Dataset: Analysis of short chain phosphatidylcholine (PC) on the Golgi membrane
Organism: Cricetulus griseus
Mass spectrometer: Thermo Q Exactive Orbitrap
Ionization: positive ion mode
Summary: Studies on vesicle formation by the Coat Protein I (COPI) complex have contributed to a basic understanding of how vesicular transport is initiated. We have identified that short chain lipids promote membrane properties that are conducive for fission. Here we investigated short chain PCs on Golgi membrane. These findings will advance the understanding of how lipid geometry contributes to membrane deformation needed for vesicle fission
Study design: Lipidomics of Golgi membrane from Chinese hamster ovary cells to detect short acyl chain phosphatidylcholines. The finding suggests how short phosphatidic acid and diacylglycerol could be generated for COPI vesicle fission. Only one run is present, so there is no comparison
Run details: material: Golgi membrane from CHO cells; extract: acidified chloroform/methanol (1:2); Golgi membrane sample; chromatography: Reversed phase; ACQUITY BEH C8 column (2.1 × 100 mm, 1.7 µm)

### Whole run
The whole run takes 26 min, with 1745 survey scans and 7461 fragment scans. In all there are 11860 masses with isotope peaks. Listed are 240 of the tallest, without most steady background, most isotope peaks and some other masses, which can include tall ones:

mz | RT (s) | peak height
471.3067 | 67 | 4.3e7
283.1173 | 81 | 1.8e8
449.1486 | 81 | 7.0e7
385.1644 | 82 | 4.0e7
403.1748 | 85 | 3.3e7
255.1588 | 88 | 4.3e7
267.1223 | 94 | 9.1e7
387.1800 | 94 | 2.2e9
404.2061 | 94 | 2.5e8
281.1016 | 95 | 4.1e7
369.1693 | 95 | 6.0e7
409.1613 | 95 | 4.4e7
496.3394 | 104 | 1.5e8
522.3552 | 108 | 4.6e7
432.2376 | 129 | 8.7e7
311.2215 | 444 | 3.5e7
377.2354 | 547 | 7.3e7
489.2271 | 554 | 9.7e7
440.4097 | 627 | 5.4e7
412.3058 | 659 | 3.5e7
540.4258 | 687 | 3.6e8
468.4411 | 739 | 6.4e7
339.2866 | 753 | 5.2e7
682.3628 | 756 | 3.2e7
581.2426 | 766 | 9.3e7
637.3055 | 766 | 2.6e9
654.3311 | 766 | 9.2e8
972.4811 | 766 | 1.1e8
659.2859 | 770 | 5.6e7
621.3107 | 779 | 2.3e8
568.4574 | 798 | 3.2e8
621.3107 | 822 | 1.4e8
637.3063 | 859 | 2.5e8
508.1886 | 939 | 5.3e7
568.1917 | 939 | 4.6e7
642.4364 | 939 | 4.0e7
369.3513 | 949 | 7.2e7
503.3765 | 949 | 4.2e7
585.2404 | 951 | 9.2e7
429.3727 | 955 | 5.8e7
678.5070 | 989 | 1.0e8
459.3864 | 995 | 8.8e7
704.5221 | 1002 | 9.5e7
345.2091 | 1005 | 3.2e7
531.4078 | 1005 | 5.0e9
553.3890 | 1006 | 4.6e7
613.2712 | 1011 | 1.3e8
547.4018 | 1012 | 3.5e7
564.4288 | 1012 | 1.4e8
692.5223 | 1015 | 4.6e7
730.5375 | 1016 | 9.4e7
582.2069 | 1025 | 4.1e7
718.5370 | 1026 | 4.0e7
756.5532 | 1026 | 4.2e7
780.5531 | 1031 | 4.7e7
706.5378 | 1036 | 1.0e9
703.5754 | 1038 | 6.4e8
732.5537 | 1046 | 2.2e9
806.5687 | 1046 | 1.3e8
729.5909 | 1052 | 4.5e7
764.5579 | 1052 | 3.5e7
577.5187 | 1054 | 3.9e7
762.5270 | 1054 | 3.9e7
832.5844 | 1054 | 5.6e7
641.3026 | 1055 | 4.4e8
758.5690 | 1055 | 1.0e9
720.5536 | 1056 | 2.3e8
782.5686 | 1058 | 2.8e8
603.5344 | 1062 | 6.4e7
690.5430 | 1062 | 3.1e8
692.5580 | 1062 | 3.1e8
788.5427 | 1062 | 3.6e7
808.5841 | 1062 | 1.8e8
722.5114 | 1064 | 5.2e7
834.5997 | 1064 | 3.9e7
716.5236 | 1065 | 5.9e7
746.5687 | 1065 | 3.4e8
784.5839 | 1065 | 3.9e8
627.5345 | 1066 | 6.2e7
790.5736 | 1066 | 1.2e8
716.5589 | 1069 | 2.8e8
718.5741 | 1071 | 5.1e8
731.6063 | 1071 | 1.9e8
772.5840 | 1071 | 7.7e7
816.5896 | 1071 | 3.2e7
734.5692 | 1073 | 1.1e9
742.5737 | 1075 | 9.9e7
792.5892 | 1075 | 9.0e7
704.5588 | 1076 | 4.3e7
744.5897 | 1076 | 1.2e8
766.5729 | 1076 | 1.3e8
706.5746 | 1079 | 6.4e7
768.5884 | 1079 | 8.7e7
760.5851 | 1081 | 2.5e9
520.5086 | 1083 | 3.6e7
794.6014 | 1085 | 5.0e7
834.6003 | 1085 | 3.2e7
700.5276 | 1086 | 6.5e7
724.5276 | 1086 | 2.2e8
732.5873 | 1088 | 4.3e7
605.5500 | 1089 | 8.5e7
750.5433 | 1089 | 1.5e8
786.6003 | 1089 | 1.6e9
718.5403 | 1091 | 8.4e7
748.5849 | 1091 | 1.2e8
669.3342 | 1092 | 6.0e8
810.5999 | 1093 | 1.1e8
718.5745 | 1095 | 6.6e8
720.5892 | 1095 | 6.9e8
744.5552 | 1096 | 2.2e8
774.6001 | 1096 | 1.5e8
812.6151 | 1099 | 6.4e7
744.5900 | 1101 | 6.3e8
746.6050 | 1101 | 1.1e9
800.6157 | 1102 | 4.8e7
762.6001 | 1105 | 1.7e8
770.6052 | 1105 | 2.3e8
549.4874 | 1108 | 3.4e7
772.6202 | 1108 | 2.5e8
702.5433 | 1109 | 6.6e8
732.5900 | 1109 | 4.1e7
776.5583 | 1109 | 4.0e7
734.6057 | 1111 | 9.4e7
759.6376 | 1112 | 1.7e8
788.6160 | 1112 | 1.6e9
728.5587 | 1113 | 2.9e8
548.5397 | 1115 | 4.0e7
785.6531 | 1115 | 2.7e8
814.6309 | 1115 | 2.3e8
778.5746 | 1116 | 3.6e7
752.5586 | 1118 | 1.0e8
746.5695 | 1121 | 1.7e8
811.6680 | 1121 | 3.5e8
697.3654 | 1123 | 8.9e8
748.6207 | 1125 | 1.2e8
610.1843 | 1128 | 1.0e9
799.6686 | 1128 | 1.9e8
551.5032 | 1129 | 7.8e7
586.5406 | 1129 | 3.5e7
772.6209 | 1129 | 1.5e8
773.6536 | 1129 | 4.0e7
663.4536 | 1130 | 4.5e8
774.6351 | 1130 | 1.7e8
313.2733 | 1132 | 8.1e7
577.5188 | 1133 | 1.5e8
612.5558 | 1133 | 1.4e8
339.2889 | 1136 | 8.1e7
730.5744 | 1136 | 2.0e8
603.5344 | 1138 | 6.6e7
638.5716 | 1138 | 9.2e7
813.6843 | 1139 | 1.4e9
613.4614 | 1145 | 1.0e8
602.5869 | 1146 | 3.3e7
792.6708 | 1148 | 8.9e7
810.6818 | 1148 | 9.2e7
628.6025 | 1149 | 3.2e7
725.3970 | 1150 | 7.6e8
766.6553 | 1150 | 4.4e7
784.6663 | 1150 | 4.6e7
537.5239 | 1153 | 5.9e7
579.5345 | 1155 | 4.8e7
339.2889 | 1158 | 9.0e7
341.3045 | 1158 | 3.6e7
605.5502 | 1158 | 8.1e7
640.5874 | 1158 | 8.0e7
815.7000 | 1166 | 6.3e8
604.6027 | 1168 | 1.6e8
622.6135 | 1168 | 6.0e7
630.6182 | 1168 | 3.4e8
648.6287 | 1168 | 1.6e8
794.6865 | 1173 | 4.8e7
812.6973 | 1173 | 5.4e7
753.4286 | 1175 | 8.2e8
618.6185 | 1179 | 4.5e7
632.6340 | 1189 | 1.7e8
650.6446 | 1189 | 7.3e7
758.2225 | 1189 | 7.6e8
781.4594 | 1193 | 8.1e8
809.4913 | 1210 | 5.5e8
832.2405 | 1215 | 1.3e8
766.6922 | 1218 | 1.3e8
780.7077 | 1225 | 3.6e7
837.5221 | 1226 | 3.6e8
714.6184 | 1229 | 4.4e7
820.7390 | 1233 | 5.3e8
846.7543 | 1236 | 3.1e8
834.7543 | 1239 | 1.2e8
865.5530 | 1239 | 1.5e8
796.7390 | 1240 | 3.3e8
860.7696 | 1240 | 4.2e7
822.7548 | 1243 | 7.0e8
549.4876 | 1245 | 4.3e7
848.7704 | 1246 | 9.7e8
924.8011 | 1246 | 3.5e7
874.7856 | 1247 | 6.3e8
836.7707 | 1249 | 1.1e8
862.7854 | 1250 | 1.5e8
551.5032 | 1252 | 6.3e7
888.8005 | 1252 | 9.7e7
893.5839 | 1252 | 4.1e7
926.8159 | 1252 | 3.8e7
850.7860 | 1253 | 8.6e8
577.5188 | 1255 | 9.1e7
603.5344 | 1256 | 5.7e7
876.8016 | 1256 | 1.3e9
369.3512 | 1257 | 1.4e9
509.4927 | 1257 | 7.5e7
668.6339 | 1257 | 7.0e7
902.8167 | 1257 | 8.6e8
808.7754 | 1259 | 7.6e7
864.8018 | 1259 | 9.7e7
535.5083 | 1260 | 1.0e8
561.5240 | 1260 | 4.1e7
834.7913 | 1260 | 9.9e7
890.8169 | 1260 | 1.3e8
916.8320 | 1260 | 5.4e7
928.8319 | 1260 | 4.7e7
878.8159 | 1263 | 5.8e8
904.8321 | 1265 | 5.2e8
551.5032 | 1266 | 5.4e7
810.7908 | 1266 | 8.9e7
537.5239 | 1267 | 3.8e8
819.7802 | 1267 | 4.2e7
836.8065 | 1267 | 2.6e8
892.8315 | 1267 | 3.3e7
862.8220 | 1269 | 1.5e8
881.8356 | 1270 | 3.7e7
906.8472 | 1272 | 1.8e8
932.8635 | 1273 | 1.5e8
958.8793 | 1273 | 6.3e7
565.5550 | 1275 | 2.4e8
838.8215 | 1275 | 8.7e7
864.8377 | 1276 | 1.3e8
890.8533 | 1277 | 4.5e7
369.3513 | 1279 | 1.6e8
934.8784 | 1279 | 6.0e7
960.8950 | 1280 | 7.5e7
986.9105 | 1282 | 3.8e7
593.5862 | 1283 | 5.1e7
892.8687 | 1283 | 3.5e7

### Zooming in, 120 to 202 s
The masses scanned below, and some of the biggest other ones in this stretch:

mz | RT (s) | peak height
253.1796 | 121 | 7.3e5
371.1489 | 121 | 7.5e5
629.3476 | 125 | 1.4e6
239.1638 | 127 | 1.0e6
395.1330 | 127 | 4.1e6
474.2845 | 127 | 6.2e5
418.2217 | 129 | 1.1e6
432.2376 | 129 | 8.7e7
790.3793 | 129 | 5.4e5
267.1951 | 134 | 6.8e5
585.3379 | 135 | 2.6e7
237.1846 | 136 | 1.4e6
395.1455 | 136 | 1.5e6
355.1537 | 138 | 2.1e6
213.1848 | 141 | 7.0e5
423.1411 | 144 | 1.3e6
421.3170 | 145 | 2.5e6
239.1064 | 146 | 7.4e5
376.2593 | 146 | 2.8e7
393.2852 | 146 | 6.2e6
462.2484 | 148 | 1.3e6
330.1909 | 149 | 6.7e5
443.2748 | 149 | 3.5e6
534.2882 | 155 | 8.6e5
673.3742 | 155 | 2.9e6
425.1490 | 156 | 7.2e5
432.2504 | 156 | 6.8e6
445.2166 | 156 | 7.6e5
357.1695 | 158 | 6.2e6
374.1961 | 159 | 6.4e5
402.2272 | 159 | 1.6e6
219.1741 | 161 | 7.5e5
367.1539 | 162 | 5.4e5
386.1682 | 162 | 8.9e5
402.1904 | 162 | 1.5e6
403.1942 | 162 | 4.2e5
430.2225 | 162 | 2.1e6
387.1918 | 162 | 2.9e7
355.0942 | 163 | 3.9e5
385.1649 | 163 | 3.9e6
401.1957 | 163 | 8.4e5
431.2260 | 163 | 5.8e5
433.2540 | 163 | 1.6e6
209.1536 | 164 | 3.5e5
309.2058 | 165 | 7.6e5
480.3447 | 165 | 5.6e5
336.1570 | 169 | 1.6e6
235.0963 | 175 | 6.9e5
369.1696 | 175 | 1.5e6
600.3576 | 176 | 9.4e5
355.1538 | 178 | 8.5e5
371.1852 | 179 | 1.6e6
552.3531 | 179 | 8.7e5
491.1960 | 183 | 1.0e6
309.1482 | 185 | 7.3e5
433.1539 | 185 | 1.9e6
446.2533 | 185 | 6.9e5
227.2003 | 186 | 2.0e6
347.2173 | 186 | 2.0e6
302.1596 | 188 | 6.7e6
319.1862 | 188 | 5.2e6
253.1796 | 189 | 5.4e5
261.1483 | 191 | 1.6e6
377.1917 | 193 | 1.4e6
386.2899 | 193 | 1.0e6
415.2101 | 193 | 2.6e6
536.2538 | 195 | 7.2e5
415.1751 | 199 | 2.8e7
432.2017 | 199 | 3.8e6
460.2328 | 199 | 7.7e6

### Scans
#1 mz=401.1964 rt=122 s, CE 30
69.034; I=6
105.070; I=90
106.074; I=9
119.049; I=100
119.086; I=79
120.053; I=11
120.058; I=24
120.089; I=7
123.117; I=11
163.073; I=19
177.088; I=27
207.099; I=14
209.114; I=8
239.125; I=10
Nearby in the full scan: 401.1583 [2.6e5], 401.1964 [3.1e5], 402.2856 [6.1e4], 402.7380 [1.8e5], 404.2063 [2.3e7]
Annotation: Tentative composition C23H29O6+. This spectrum alone may not be enough to confirm it. (p = 0.62).
Possible structures for C23H28O6 [M+H]+ (probability): 2-[2-(2-benzoyloxypropoxy)propoxy]propyl benzoate, CC(COC(=O)c1ccccc1)OCC(C)OCC(C)OC(=O)c1ccccc1: 0.26 | 3-[3-(3-benzoyloxypropoxy)propoxy]propyl benzoate, O=C(OCCCOCCCOCCCOC(=O)c1ccccc1)c1ccccc1: 0.09 | none of these: 0.65
Annotated peaks: 69.034: C4H5O+ | 105.070: C8H9+ | 119.049: C8H7O+ | 119.086: C9H11+ | 120.058: C8H8O+•

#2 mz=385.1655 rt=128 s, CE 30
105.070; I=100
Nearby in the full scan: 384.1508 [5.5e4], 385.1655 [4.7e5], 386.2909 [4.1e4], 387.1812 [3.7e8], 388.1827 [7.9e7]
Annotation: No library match. Candidate ion formulas, none certain: C23H21N4O2+, score 0.36; C22H25O6+, score 0.20. Small ions: 105.070 C8H9+.

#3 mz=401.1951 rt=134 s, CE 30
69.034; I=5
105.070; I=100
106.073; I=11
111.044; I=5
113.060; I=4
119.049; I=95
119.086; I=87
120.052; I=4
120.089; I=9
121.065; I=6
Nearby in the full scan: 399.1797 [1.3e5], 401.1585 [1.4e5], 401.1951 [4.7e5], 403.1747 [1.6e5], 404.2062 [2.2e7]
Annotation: Tentatively CCc1ccc(C2OC3COC(c4ccc(C)cc4)OC3C(C(O)CO)O2)cc1 or a related isomer (C23H28O6, [M+H]+). (p = 0.51).
Possible structures for C23H28O6 [M+H]+ (probability): CCc1ccc(C2OC3COC(c4ccc(C)cc4)OC3C(C(O)CO)O2)cc1: 0.18 | CCc1ccc(C2OCC3OC(c4ccc(C)cc4)OC(C(O)CO)C3O2)cc1: 0.13 | Cc1ccc(C2OCC3OC(c4ccc(C)c(C)c4)OC(C(O)CO)C3O2)cc1: 0.10 | Cc1ccc(C2OC3COC(c4ccc(C)c(C)c4)OC3C(C(O)CO)O2)cc1: 0.06 | none of these: 0.53
Annotated peaks: 69.034: C4H5O+ | 105.070: C8H9+ | 111.044: C6H7O2+ | 113.060: C6H9O2+ | 119.049: C8H7O+ | 119.086: C9H11+ | 121.065: C8H9O+

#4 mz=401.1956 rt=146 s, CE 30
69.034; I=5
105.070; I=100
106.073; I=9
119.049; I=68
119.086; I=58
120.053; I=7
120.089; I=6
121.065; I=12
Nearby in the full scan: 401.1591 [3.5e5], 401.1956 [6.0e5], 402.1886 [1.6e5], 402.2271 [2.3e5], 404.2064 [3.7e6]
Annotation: Tentatively CCc1ccc(C2OC3COC(c4ccc(C)cc4)OC3C(C(O)CO)O2)cc1 or a related isomer (C23H28O6, [M+H]+). (p = 0.51).
Possible structures for C23H28O6 [M+H]+ (probability): CCc1ccc(C2OC3COC(c4ccc(C)cc4)OC3C(C(O)CO)O2)cc1: 0.18 | CCc1ccc(C2OCC3OC(c4ccc(C)cc4)OC(C(O)CO)C3O2)cc1: 0.13 | Cc1ccc(C2OCC3OC(c4ccc(C)c(C)c4)OC(C(O)CO)C3O2)cc1: 0.10 | Cc1ccc(C2OC3COC(c4ccc(C)c(C)c4)OC3C(C(O)CO)O2)cc1: 0.06 | none of these: 0.53
Annotated peaks: 69.034: C4H5O+ | 105.070: C8H9+ | 119.049: C8H7O+ | 119.086: C9H11+ | 121.065: C8H9O+

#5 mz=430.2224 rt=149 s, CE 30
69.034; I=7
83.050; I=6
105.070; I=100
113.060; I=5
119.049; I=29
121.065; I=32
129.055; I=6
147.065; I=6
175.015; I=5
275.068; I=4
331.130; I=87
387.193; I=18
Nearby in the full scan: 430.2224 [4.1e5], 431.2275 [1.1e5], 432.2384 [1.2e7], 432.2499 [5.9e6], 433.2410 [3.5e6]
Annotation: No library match. Formula: undetermined. Small ions: 129.055 C6H9O3+, 121.065 C8H9O+, 105.070 C8H9+, 83.050 C5H7O+, 69.034 C4H5O+.

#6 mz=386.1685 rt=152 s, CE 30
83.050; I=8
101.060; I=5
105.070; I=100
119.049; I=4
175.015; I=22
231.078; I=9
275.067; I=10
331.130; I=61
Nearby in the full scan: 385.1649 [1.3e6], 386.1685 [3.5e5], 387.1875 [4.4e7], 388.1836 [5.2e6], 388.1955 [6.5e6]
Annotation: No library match. Candidate ion formulas, none certain: C18H25N3NaO5+, score 0.17. Small ions: 105.070 C8H9+, 83.050 C5H7O+.

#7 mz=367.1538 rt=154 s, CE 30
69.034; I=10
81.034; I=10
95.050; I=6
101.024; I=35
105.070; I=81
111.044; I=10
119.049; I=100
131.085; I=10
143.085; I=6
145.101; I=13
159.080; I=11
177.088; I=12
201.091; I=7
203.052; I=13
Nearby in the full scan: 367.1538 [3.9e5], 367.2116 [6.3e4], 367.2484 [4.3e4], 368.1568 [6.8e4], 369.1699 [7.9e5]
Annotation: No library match. Formula: undetermined. Small ions: 145.101 C11H13+, 143.085 C11H11+, 131.085 C10H11+, 111.044 C6H7O2+, 105.070 C8H9+, 101.024 C4H5O3+, 95.050 C6H7O+, 81.034 C5H5O+, 69.034 C4H5O+.

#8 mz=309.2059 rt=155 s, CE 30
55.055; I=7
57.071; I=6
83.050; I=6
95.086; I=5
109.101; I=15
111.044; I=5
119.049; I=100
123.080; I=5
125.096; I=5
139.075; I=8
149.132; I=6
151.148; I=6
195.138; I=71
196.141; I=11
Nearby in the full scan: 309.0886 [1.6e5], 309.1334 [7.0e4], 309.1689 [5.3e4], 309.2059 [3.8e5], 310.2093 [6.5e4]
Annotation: Ion C18H29O4+, likely [M+H]+ of C18H28O4; structure open. (p = 0.78).
Annotated peaks: 55.055: C4H7+ | 57.071: C4H9+ | 83.050: C5H7O+ | 95.086: C7H11+ | 109.101: C8H13+ | 111.044: C6H7O2+ (loss of C12H22O2) | 119.049: C8H7O+ (loss of C10H22O3) | 123.080: C8H11O+ (loss of C10H18O3) | 125.096: C8H13O+ (loss of C10H16O3) | 139.075: C8H11O2+ (loss of C10H18O2) | 149.132: C11H17+ (loss of C7H12O4) | 151.148: C11H19+ (loss of C7H10O4) | 195.138: C12H19O2+ (loss of C6H10O2)

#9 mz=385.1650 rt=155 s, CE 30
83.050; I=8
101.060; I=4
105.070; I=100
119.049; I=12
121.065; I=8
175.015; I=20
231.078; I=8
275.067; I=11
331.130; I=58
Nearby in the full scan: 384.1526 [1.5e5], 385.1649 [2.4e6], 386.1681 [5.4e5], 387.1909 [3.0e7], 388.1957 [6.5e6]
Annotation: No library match. Formula: undetermined. Small ions: 121.065 C8H9O+, 105.070 C8H9+, 83.050 C5H7O+.

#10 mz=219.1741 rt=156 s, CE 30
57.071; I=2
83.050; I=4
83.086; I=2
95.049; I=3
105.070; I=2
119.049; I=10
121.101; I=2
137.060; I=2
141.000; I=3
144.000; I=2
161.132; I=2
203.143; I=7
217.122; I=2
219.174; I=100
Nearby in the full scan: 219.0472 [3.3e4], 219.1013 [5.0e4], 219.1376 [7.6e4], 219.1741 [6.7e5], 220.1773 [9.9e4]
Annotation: Composition C15H23O+; not identified further. (p = 1.00).
Annotated peaks: 57.071: C4H9+ (loss of C11H14O) | 83.050: C5H7O+ (loss of C10H16) | 83.086: C6H11+ (loss of C9H12O) | 95.049: C6H7O+ (loss of C9H16) | 105.070: C8H9+ (loss of C7H14O) | 119.049: C8H7O+ (loss of C7H16) | 121.101: C9H13+ (loss of C6H10O) | 161.132: C12H17+ (loss of C3H6O) | 203.143: C14H19O+ (loss of CH4) | 219.174: precursor

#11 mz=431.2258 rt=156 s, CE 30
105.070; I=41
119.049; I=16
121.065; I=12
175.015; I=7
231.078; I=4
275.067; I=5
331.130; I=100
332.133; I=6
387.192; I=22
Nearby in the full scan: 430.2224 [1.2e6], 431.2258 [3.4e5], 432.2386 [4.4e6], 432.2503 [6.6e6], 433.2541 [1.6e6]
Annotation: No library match. Formula: undetermined. Small ions: 121.065 C8H9O+, 105.070 C8H9+.

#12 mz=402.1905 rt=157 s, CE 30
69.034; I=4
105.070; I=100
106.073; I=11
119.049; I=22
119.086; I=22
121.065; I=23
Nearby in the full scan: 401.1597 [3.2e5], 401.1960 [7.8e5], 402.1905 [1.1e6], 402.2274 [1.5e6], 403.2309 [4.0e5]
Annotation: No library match. Formula: undetermined. Small ions: 121.065 C8H9O+, 119.086 C9H11+, 105.070 C8H9+. The spectrum may be mixed.

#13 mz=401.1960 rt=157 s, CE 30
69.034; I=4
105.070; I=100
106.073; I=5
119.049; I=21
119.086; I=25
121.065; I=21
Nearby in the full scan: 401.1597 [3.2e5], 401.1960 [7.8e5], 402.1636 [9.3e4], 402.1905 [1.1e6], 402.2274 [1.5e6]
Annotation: Tentatively CCc1ccc(C2OC3COC(c4ccc(C)cc4)OC3C(C(O)CO)O2)cc1 or a related isomer (C23H28O6, [M+H]+). (p = 0.50).
Possible structures for C23H28O6 [M+H]+ (probability): CCc1ccc(C2OC3COC(c4ccc(C)cc4)OC3C(C(O)CO)O2)cc1: 0.18 | CCc1ccc(C2OCC3OC(c4ccc(C)cc4)OC(C(O)CO)C3O2)cc1: 0.13 | Cc1ccc(C2OCC3OC(c4ccc(C)c(C)c4)OC(C(O)CO)C3O2)cc1: 0.10 | Cc1ccc(C2OC3COC(c4ccc(C)c(C)c4)OC3C(C(O)CO)O2)cc1: 0.06 | none of these: 0.53
Annotated peaks: 69.034: C4H5O+ | 105.070: C8H9+ | 119.049: C8H7O+ | 119.086: C9H11+ | 121.065: C8H9O+

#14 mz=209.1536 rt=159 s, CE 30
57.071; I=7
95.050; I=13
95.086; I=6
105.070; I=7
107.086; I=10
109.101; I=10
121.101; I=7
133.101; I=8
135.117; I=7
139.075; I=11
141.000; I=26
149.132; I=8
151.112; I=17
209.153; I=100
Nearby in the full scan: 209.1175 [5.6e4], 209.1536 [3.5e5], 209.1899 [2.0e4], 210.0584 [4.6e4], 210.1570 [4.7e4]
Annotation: Ion C13H21O2+, likely [M+H]+ of C13H20O2; structure open. (p = 0.83).
Annotated peaks: 57.071: C4H9+ (loss of C9H12O2) | 95.050: C6H7O+ (loss of C7H14O) | 95.086: C7H11+ (loss of C6H10O2) | 105.070: C8H9+ (loss of C5H12O2) | 107.086: C8H11+ (loss of C5H10O2) | 109.101: C8H13+ (loss of C5H8O2) | 121.101: C9H13+ (loss of C4H8O2) | 133.101: C10H13+ (loss of C3H8O2) | 135.117: C10H15+ (loss of C3H6O2) | 139.075: C8H11O2+ (loss of C5H10) | 149.132: C11H17+ (loss of C2H4O2) | 151.112: C10H15O+ (loss of C3H6O) | 209.153: precursor

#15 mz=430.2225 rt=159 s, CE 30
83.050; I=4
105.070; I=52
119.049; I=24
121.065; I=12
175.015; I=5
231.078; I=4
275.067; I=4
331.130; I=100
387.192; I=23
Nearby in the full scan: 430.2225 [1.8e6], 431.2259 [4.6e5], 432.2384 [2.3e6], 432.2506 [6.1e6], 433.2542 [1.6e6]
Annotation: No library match. Formula: undetermined. Small ions: 121.065 C8H9O+, 105.070 C8H9+.

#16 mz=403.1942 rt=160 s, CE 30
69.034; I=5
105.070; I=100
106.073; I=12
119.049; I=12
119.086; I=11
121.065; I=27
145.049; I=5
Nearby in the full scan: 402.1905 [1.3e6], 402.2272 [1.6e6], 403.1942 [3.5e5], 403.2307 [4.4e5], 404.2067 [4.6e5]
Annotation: Tentative composition C23H29O6+. The selected precursor is its M+2 isotope peak. (p = 0.61) The spectrum may be mixed.

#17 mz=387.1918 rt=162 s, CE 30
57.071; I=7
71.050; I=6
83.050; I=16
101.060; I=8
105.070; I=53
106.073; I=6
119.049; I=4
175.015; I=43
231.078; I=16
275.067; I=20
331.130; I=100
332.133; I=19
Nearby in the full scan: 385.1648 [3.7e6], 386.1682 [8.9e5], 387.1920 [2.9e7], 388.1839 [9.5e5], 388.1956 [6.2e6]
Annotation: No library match. Candidate ion formulas, none certain: C13H33N4O5P2+, score 0.20. Neutral losses: C4H8 to 331.130. Small ions: 105.070 C8H9+, 101.060 C5H9O2+, 83.050 C5H7O+, 71.050 C4H7O+.

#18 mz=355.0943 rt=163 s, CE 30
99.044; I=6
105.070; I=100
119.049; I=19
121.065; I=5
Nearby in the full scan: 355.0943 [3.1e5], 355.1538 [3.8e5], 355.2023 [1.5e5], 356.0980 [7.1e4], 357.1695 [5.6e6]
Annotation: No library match. Candidate ion formulas, none certain: C17H20ClO6+, score 0.43; C21H16NaO4+, score 0.15. Small ions: 121.065 C8H9O+, 105.070 C8H9+, 99.044 C5H7O2+. The spectrum may be mixed.

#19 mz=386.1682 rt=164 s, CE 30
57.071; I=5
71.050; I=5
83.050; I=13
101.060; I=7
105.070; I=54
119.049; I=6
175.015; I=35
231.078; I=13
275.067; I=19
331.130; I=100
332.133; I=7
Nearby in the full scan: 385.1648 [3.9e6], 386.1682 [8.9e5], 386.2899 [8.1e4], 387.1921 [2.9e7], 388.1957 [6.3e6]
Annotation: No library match. Formula: undetermined. Small ions: 105.070 C8H9+, 101.060 C5H9O2+, 83.050 C5H7O+, 71.050 C4H7O+.

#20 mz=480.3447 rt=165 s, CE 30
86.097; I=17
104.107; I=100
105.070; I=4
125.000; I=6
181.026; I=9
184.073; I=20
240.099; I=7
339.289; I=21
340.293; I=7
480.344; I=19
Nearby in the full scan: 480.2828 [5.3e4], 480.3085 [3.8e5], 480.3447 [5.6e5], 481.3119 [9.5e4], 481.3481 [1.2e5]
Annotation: Ion C24H51NO6P+, likely [M+H]+ of C24H50NO6P; structure open. (p = 0.91).
Annotated peaks: 86.097: C5H12N+ | 104.107: C5H14NO+ | 105.070: C8H9+ | 125.000: C2H6O4P+ | 181.026: C5H10O5P+ | 184.073: C5H15NO4P+ | 339.289: C21H39O3+ | 480.344: precursor

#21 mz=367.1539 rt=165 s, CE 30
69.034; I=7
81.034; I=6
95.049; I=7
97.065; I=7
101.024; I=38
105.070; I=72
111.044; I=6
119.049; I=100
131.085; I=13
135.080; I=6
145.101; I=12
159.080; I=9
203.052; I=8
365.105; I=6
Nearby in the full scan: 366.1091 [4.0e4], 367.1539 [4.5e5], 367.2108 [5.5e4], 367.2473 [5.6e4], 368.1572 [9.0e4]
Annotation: The ion is best explained as C22H23O5+.
Annotated peaks: 69.034: C4H5O+ | 81.034: C5H5O+ | 95.049: C6H7O+ | 97.065: C6H9O+ | 101.024: C4H5O3+ | 105.070: C8H9+ | 111.044: C6H7O2+ | 119.049: C8H7O+ | 131.085: C10H11+ | 135.080: C9H11O+ | 145.101: C11H13+ | 159.080: C11H11O+

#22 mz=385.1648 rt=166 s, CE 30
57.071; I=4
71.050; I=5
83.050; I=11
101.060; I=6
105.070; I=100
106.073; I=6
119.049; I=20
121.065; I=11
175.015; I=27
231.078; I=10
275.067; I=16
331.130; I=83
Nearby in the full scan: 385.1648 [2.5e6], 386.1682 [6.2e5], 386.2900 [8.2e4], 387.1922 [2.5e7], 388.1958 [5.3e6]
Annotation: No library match. Formula: undetermined. Small ions: 121.065 C8H9O+, 105.070 C8H9+, 101.060 C5H9O2+, 83.050 C5H7O+.

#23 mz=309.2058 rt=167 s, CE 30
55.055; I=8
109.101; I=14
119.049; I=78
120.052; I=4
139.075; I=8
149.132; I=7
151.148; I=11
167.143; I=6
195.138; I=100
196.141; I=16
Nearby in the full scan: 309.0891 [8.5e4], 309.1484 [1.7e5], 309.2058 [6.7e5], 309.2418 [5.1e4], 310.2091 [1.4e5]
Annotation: Ion C18H29O4+, likely [M+H]+ of C18H28O4; structure open. (p = 0.78).
Annotated peaks: 55.055: C4H7+ | 109.101: C8H13+ | 119.049: C8H7O+ (loss of C10H22O3) | 139.075: C8H11O2+ (loss of C10H18O2) | 149.132: C11H17+ (loss of C7H12O4) | 151.148: C11H19+ (loss of C7H10O4) | 167.143: C11H19O+ (loss of C7H10O3) | 195.138: C12H19O2+ (loss of C6H10O2)

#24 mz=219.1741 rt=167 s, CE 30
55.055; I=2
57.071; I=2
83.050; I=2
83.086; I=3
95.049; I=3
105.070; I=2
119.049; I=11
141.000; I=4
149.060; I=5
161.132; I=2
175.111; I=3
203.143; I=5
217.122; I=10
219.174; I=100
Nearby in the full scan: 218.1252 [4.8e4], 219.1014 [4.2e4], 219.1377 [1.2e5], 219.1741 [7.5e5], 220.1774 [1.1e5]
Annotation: Ion C15H23O+, likely [M+H]+ of C15H22O; structure open. (p = 0.76).
Annotated peaks: 55.055: C4H7+ (loss of C11H16O) | 57.071: C4H9+ (loss of C11H14O) | 83.050: C5H7O+ (loss of C10H16) | 83.086: C6H11+ (loss of C9H12O) | 95.049: C6H7O+ (loss of C9H16) | 105.070: C8H9+ (loss of C7H14O) | 119.049: C8H7O+ (loss of C7H16) | 161.132: C12H17+ (loss of C3H6O) | 175.111: C12H15O+ (loss of C3H8) | 203.143: C14H19O+ (loss of CH4) | 219.174: precursor

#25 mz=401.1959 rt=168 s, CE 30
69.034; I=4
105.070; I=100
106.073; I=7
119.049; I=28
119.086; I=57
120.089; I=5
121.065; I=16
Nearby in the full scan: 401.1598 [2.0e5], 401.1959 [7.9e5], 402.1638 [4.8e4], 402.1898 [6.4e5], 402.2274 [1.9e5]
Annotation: Tentatively CCc1ccc(C2OC3COC(c4ccc(C)cc4)OC3C(C(O)CO)O2)cc1 or a related isomer (C23H28O6, [M+H]+). (p = 0.51).
Possible structures for C23H28O6 [M+H]+ (probability): CCc1ccc(C2OC3COC(c4ccc(C)cc4)OC3C(C(O)CO)O2)cc1: 0.18 | CCc1ccc(C2OCC3OC(c4ccc(C)cc4)OC(C(O)CO)C3O2)cc1: 0.13 | Cc1ccc(C2OCC3OC(c4ccc(C)c(C)c4)OC(C(O)CO)C3O2)cc1: 0.10 | Cc1ccc(C2OC3COC(c4ccc(C)c(C)c4)OC3C(C(O)CO)O2)cc1: 0.06 | none of these: 0.53
Annotated peaks: 69.034: C4H5O+ | 105.070: C8H9+ | 119.049: C8H7O+ | 119.086: C9H11+ | 121.065: C8H9O+

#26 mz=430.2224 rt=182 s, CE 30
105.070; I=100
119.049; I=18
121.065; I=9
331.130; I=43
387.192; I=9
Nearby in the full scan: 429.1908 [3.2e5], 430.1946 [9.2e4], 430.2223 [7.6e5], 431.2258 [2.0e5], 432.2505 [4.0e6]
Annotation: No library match. Formula: undetermined. Small ions: 121.065 C8H9O+, 105.070 C8H9+.

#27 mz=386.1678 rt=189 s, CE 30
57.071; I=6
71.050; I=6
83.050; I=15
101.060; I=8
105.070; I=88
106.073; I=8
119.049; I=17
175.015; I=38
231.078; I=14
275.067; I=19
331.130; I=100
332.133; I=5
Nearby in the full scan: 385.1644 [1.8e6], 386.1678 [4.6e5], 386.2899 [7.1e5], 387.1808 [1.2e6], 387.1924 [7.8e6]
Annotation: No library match. Formula: undetermined. Small ions: 105.070 C8H9+, 101.060 C5H9O2+, 83.050 C5H7O+, 71.050 C4H7O+. The spectrum may be mixed.

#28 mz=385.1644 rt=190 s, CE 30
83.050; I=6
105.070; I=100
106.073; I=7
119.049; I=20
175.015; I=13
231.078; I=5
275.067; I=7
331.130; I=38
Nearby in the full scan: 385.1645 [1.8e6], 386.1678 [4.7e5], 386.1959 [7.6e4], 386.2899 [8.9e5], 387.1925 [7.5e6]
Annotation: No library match. Formula: undetermined. Small ions: 105.070 C8H9+, 83.050 C5H7O+.

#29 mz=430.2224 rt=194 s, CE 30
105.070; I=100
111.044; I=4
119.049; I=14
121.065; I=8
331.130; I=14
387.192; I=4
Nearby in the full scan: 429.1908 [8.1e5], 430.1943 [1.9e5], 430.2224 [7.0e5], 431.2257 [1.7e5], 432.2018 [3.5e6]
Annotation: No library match. Formula: undetermined. Small ions: 121.065 C8H9O+, 105.070 C8H9+.

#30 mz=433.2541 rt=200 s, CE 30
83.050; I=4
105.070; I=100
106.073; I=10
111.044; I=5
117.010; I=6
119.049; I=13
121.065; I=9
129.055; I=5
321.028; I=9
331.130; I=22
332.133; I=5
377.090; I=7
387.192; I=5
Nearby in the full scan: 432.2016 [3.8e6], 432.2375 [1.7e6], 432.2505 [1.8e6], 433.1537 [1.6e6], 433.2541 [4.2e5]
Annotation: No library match. Formula: undetermined. Small ions: 121.065 C8H9O+, 111.044 C6H7O2+, 105.070 C8H9+. The spectrum may be mixed.

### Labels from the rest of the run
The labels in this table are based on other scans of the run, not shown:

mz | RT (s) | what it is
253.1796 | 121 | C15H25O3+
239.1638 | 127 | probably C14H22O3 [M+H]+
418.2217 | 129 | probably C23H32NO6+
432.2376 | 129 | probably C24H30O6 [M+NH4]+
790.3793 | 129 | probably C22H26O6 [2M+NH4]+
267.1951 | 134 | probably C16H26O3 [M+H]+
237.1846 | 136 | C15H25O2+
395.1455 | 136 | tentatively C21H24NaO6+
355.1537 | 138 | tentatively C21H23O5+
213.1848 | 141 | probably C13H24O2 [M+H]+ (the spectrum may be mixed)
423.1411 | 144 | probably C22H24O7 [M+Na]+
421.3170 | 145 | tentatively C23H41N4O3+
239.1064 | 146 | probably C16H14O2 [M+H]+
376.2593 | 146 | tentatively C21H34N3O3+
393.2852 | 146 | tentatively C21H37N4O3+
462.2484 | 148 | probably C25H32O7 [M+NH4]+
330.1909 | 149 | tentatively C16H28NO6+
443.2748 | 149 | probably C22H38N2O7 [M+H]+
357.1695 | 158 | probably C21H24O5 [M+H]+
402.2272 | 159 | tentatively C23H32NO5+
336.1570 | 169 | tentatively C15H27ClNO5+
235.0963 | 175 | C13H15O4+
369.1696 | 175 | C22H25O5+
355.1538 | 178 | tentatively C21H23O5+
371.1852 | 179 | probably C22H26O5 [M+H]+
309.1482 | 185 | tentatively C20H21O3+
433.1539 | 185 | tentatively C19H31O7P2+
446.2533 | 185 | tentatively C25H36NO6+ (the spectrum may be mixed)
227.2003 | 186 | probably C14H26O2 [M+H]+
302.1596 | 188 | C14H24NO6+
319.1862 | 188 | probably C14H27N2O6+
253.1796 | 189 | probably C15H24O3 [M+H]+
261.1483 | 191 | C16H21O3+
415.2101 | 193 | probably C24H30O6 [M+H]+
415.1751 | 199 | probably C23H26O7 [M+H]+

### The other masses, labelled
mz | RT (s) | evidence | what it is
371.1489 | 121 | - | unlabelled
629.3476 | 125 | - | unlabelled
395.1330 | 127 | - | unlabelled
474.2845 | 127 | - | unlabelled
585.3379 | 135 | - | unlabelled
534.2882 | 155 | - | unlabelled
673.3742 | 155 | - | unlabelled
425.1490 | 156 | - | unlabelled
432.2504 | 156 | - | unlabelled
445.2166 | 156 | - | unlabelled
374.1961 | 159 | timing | probably [M+NH4]+ of the molecule that gives 357.1695 (C21H24O5)
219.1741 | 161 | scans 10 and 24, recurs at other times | probably C15H22O [M+H]+ (perhaps background, or a peak's tail)
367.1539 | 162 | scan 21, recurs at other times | C22H23O5+ (perhaps background, or a peak's tail)
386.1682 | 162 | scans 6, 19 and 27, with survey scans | probably an isotope peak of 385.1649
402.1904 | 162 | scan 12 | unlabelled
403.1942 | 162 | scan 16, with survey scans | probably an isotope peak of 401.1957
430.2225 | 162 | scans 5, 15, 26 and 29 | unlabelled
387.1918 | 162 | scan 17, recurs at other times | unlabelled (perhaps background, or a peak's tail)
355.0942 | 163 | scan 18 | unlabelled
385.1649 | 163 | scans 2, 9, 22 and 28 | unlabelled
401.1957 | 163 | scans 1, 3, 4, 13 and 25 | tentatively CCc1ccc(C2OC3COC(c4ccc(C)cc4)OC3C(C(O)CO)O2)cc1 or an isomer, C23H28O6 [M+H]+
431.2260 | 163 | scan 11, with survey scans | probably an isotope peak of 430.2225
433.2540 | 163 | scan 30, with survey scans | probably an isotope peak of 432.2504
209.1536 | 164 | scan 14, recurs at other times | probably C13H20O2 [M+H]+ (perhaps background, or a peak's tail)
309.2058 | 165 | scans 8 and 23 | probably C18H28O4 [M+H]+
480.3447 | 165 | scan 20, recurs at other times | probably C24H50NO6P [M+H]+ (perhaps background, or a peak's tail)
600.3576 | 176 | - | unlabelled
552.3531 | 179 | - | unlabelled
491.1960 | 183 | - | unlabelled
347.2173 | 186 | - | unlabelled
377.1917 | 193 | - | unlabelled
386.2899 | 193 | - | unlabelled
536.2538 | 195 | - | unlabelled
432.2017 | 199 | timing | probably [M+NH4]+ of the molecule that gives 415.1751 (C23H26O7)
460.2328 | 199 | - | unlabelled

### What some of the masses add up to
- At 158 s, 2 masses probably come from one molecule, C21H24O5: 357.1695 [M+H]+ and 374.1961 [M+NH4]+.
- At 199 s, 2 masses probably come from one molecule, C23H26O7: 415.1751 [M+H]+ and 432.2017 [M+NH4]+.